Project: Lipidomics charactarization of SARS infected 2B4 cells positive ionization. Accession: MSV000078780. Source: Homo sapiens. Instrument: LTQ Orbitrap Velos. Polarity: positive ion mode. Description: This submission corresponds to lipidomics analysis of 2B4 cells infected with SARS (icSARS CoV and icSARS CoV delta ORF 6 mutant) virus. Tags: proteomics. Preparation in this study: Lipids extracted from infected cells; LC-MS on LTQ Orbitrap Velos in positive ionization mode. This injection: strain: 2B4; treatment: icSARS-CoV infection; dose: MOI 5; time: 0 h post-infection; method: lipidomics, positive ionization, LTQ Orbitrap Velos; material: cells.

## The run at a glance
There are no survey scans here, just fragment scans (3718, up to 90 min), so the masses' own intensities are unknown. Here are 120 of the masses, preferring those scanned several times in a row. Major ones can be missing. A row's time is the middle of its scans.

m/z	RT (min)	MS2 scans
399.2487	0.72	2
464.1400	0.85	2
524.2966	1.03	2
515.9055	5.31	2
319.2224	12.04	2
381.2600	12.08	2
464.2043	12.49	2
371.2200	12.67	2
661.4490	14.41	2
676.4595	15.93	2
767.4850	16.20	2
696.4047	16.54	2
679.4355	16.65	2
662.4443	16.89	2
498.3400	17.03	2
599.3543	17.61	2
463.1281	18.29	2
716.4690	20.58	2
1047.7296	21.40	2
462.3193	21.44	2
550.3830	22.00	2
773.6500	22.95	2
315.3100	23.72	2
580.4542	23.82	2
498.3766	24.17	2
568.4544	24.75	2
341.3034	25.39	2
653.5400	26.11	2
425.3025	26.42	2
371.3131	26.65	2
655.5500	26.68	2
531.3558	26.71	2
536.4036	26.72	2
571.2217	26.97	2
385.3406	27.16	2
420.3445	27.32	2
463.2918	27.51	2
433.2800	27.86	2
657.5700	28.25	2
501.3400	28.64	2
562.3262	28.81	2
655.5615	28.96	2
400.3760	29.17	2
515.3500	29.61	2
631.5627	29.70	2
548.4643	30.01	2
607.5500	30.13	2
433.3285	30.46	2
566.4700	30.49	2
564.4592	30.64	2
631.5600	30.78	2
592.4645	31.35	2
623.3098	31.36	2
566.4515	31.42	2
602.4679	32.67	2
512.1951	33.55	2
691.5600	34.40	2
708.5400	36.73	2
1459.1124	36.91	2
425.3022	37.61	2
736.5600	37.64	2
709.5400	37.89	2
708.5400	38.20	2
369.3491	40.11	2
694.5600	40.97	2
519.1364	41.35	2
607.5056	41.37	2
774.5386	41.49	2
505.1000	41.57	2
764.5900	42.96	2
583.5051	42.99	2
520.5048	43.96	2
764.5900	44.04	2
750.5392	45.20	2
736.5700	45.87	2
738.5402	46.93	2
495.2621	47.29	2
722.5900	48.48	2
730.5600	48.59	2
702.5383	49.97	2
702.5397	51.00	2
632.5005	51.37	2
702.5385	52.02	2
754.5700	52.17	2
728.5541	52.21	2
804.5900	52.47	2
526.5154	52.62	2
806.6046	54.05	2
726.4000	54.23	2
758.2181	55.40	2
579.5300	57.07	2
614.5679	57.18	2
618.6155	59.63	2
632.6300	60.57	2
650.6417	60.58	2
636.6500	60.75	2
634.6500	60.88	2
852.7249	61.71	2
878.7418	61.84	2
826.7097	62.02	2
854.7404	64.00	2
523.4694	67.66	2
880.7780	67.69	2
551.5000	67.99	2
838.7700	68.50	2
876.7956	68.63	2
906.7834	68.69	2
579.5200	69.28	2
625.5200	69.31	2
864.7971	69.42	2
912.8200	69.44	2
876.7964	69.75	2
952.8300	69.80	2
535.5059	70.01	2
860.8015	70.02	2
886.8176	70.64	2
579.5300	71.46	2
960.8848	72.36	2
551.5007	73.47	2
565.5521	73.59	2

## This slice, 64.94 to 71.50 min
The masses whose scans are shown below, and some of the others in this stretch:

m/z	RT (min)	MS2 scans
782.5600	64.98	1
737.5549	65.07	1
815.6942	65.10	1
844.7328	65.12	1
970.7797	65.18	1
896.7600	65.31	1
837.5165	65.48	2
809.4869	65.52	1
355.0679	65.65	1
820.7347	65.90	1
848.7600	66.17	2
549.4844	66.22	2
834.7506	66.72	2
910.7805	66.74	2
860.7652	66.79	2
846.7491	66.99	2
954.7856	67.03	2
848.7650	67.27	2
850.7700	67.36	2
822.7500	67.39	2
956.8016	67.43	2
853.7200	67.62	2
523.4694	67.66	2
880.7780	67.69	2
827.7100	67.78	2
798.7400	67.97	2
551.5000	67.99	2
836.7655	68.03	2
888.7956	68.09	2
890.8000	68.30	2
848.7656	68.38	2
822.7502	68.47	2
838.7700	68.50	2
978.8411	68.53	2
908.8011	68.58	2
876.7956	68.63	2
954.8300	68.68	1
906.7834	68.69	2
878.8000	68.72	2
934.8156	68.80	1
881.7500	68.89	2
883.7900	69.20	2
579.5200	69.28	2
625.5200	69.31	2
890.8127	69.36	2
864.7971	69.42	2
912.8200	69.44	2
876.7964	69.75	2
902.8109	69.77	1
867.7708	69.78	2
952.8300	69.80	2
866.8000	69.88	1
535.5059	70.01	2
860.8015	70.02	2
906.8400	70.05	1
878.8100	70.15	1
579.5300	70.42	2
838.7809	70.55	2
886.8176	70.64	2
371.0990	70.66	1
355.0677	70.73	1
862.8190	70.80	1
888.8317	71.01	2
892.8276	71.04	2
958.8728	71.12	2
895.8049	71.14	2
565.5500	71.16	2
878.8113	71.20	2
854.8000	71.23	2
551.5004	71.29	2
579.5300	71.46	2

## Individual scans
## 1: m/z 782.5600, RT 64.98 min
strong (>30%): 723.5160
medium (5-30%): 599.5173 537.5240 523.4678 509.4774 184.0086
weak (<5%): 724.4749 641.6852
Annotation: Tentative composition C42H82NNaO8P+. This scan alone may not settle the call.
Peak assignments: m/z 537.5240 C35H69O3+

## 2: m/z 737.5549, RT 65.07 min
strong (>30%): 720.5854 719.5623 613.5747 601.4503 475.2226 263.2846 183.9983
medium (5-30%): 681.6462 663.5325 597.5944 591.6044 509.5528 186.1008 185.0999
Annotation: Tentative composition C42H78N2O6P+. This scan alone may not settle the call. Much of the strong signal is not assigned to this ion.

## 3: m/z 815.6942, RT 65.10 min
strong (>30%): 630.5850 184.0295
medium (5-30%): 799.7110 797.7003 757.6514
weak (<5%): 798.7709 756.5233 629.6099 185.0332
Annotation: Tentative composition C47H96N2O6P+. This scan alone may not settle the call.
Peak assignments: m/z 757.6514 C44H90N2O5P+ loss of C3H6O

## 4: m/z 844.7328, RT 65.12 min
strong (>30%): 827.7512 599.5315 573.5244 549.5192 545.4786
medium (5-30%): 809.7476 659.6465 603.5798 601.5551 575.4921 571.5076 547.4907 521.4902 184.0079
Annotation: Tentative composition C53H98NO6+.

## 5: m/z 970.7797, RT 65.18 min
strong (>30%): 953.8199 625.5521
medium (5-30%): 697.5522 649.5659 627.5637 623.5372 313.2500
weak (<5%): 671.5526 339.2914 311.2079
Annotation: Tentative composition C63H104NO6+.
Peak assignments: m/z 313.2500 C22H33O+; m/z 623.5372 C42H71O3+; m/z 625.5521 C42H73O3+; m/z 649.5659 C48H73+; m/z 697.5522 C48H73O3+

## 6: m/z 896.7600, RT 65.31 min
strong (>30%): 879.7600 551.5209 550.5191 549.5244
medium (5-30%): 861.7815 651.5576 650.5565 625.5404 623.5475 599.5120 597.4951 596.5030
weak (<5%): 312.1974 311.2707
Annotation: Tentative composition C57H102NO6+. This scan alone may not settle the call.
Peak assignments: m/z 311.2707 C23H35+; m/z 549.5244 C39H67N+•; m/z 550.5191 C35H68NO3+; m/z 596.5030 C39H66NO3+; m/z 879.7600 C57H101NO5+•

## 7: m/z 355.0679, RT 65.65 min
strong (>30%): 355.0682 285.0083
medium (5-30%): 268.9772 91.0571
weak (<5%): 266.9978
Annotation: Reads as siloxane background ion.

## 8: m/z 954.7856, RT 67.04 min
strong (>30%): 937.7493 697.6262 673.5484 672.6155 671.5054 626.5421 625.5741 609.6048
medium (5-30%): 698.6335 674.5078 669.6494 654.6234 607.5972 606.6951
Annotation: Tentative composition C63H104NO5+.
Peak assignments: m/z 607.5972 C40H79O3+; m/z 625.5741 C39H77O5+; m/z 626.5421 C45H70O+•; m/z 669.6494 C46H85O2+; m/z 672.6155 C48H80O+•; m/z 697.6262 C50H81O+; m/z 698.6335 C50H82O+•

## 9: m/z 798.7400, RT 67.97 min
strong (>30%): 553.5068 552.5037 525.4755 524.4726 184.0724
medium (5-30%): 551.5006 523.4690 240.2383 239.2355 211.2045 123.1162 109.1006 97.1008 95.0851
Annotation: By mass alone: 123.1162 C9H15+, 109.1006 C8H13+, 97.1008 C7H13+, 95.0851 C7H11+.

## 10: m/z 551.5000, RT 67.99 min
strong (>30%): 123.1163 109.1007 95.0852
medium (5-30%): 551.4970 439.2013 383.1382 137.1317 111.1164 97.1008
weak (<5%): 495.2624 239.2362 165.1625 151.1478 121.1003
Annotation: Ion formula C35H67O4+; adduct and structure open. Likely class: Glycerolipids.
Peak assignments: m/z 95.0852 C7H11+; m/z 97.1008 C7H13+; m/z 109.1007 C8H13+; m/z 111.1164 C8H15+; m/z 123.1163 C9H15+; m/z 137.1317 C10H17+; m/z 239.2362 C16H31O+; m/z 551.4970 C35H67O4+ (precursor)

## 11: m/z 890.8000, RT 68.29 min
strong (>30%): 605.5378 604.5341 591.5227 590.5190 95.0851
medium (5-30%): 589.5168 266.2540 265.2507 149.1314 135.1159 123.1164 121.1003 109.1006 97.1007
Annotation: Tentative composition C56H106NO6+. The selected precursor is its M+2 isotope peak.

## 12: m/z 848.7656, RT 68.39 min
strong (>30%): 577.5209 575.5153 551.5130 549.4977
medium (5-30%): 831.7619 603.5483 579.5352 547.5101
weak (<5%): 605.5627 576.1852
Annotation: Tentative composition C53H102NO6+. This scan alone may not settle the call.

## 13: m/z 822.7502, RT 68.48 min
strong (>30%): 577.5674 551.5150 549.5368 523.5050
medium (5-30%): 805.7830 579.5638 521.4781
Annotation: Ion formula C51H100NO6+; adduct and structure open. This scan alone may not settle the call.

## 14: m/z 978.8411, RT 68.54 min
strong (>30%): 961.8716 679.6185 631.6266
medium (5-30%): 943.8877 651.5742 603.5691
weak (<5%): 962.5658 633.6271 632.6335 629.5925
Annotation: Tentative composition C63H112NO6+. This scan alone may not settle the call.

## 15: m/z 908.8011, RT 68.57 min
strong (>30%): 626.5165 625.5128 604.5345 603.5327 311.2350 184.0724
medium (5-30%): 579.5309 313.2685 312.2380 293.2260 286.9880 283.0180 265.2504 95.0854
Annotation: By mass alone: 95.0854 C7H11+.

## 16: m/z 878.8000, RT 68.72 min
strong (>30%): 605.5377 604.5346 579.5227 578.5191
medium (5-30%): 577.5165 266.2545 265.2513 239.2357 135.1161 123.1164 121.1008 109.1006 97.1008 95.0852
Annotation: Tentative composition C55H106NO6+. The selected precursor is its M+2 isotope peak.

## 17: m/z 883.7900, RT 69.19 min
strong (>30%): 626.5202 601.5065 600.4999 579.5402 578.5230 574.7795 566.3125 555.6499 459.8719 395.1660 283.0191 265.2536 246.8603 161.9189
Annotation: Tentative composition C57H104NO5+. The selected precursor is its M+1 isotope peak.

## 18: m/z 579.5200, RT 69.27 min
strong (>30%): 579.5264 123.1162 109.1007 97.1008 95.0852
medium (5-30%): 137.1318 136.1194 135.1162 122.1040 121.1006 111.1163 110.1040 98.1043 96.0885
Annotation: By mass alone: 137.1318 C10H17+, 135.1162 C10H15+, 123.1162 C9H15+, 121.1006 C9H13+, 111.1163 C8H15+, 109.1007 C8H13+, 97.1008 C7H13+, 95.0852 C7H11+.

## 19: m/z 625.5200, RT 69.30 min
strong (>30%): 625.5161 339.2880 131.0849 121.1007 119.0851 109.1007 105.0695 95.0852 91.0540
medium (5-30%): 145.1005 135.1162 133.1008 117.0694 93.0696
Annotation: By mass alone: 145.1005 C11H13+, 135.1162 C10H15+, 133.1008 C10H13+, 131.0849 C10H11+, 121.1007 C9H13+, 119.0851 C9H11+, 117.0694 C9H9+, 109.1007 C8H13+, 105.0695 C8H9+, 95.0852 C7H11+, 93.0696 C7H9+, 91.0540 C7H7+. Possible markers: 91.0540 (benzyl or tropylium).

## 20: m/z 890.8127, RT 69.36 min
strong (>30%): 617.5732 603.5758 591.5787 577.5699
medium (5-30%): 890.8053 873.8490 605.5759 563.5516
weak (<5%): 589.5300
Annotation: Tentative composition C56H108NO6+.

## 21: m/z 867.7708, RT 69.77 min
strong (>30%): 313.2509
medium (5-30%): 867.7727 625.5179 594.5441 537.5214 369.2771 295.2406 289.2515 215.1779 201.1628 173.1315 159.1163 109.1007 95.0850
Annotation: Tentative composition C57H103O5+. This scan alone may not settle the call.
Peak assignments: m/z 95.0850 C7H11+; m/z 109.1007 C8H13+; m/z 159.1163 C12H15+; m/z 173.1315 C13H17+; m/z 201.1628 C15H21+; m/z 215.1779 C16H23+; m/z 289.2515 C20H33O+; m/z 295.2406 C22H31+; m/z 313.2509 C22H33O+; m/z 369.2771 C25H37O2+; m/z 537.5214 C35H69O3+; m/z 625.5179 C41H69O4+; m/z 867.7727 C57H103O5+ (precursor)

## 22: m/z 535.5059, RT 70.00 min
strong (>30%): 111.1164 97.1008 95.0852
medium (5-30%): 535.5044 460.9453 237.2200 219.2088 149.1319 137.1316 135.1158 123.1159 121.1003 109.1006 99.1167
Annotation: Tentative composition C35H67O3+.
Peak assignments: m/z 95.0852 C7H11+; m/z 97.1008 C7H13+; m/z 99.1167 C7H15+; m/z 109.1006 C8H13+; m/z 111.1164 C8H15+; m/z 121.1003 C9H13+; m/z 123.1159 C9H15+; m/z 135.1158 C10H15+; m/z 137.1316 C10H17+; m/z 149.1319 C11H17+; m/z 219.2088 C16H27+; m/z 237.2200 C16H29O+; m/z 535.5044 C35H67O3+ (precursor)

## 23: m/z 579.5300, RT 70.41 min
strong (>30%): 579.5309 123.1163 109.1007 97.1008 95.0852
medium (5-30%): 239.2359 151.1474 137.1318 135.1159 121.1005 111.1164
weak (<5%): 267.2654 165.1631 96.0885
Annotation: Tentative composition C37H71O4+.
Peak assignments: m/z 95.0852 C7H11+; m/z 97.1008 C7H13+; m/z 109.1007 C8H13+; m/z 111.1164 C8H15+; m/z 121.1005 C9H13+; m/z 123.1163 C9H15+; m/z 135.1159 C10H15+; m/z 137.1318 C10H17+; m/z 151.1474 C11H19+; m/z 165.1631 C12H21+; m/z 239.2359 C16H31O+; m/z 579.5309 C37H71O4+ (precursor)

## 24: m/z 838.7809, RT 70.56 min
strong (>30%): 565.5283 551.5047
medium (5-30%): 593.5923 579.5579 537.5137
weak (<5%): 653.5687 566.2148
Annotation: Ion formula C52H104NO6+; adduct and structure open.

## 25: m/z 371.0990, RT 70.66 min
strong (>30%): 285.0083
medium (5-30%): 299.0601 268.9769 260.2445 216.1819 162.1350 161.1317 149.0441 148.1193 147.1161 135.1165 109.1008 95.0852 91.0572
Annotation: Reads as siloxane background ion.

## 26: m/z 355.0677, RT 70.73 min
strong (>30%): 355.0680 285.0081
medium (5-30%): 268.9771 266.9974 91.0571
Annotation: Reads as siloxane background ion.

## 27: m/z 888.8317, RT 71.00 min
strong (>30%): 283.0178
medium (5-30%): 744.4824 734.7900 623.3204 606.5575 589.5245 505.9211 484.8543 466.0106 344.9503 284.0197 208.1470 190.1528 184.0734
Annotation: Tentative composition C57H110NO5+. This scan alone may not settle the call. Much of the strong signal is not assigned to this ion.

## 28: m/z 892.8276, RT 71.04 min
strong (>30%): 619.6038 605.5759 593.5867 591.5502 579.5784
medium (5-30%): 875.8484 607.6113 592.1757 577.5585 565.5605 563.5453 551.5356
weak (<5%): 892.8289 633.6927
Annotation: Ion formula C56H110NO6+; adduct and structure open.

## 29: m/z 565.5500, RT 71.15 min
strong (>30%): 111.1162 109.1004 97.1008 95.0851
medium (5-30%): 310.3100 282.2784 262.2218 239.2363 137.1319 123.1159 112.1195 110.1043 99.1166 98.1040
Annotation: Tentative formulas, best first: C37H73O3+ 0.17. By mass alone: 137.1319 C10H17+, 123.1159 C9H15+, 111.1162 C8H15+, 109.1004 C8H13+, 99.1166 C7H15+, 97.1008 C7H13+, 95.0851 C7H11+.

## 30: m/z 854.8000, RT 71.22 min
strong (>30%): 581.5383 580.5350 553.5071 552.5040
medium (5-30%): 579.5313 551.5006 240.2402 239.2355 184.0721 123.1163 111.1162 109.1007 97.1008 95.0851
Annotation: By mass alone: 123.1163 C9H15+, 111.1162 C8H15+, 109.1007 C8H13+, 97.1008 C7H13+, 95.0851 C7H11+.

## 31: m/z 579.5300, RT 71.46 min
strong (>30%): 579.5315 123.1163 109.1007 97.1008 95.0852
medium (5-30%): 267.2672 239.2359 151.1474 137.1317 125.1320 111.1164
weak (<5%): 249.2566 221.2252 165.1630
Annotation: Tentative composition C37H71O4+.
Peak assignments: m/z 95.0852 C7H11+; m/z 97.1008 C7H13+; m/z 109.1007 C8H13+; m/z 111.1164 C8H15+; m/z 123.1163 C9H15+; m/z 125.1320 C9H17+; m/z 137.1317 C10H17+; m/z 151.1474 C11H19+; m/z 165.1630 C12H21+; m/z 239.2359 C16H31O+; m/z 249.2566 C18H33+; m/z 267.2672 C18H35O+; m/z 579.5315 C37H71O4+ (precursor)

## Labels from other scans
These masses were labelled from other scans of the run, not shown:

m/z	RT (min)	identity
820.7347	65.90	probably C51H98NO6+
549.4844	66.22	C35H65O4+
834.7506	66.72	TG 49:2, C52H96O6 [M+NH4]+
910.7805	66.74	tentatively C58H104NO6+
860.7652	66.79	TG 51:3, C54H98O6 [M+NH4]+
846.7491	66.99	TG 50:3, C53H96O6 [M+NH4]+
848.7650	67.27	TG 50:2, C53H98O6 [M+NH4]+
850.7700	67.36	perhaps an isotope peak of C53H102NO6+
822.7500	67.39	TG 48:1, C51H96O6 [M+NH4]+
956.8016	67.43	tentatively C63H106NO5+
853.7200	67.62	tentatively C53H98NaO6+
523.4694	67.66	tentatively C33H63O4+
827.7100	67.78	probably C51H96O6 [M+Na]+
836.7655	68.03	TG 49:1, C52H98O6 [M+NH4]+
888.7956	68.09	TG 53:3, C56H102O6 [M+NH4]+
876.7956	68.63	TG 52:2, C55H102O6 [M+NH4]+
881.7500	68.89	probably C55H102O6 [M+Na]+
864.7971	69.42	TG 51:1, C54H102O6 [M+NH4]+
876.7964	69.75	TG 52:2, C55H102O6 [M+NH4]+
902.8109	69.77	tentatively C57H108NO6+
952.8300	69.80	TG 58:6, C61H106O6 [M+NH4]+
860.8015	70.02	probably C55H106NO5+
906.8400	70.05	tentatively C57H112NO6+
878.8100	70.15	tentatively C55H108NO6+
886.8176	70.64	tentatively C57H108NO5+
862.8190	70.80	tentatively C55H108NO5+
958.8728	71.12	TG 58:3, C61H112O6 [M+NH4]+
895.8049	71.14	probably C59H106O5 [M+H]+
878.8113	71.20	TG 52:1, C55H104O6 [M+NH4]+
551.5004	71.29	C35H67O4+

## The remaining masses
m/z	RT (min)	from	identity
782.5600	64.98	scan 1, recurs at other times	tentatively C42H82NNaO8P+ (perhaps background, or a peak's tail)
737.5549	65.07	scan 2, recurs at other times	tentatively C42H78N2O6P+ (the spectrum may be mixed) (perhaps background, or a peak's tail)
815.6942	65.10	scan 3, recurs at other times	tentatively C47H96N2O6P+ (perhaps background, or a peak's tail)
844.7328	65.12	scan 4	tentatively C53H98NO6+
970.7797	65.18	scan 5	tentatively C63H104NO6+
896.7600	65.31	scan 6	tentatively C57H102NO6+
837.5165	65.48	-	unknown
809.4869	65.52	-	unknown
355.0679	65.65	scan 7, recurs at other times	probably a siloxane background ion (perhaps background, or a peak's tail)
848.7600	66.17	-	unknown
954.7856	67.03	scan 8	tentatively C63H104NO5+
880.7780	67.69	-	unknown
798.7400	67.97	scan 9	unknown
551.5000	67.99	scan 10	C35H67O4+
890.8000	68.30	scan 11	perhaps an isotope peak of C56H106NO6+
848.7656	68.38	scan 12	tentatively C53H102NO6+
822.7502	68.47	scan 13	probably C51H100NO6+
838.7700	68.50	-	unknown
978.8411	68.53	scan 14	tentatively C63H112NO6+
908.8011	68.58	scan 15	unknown
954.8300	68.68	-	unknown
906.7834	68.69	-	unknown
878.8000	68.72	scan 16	perhaps an isotope peak of C55H106NO6+
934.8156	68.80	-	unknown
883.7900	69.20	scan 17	perhaps an isotope peak of C57H104NO5+
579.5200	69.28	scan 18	unknown
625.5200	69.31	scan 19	unknown
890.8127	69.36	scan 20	tentatively C56H108NO6+
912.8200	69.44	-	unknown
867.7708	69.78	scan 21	tentatively C57H103O5+
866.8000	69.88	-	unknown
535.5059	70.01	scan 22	tentatively C35H67O3+
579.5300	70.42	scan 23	tentatively C37H71O4+
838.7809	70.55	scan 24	probably C52H104NO6+
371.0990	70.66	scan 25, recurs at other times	probably a siloxane background ion (perhaps background, or a peak's tail)
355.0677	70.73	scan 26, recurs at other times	probably a siloxane background ion (perhaps background, or a peak's tail)
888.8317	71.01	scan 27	tentatively C57H110NO5+ (the spectrum may be mixed)
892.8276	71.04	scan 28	probably C56H110NO6+
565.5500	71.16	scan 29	unknown
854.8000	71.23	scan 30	unknown
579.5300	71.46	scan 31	tentatively C37H71O4+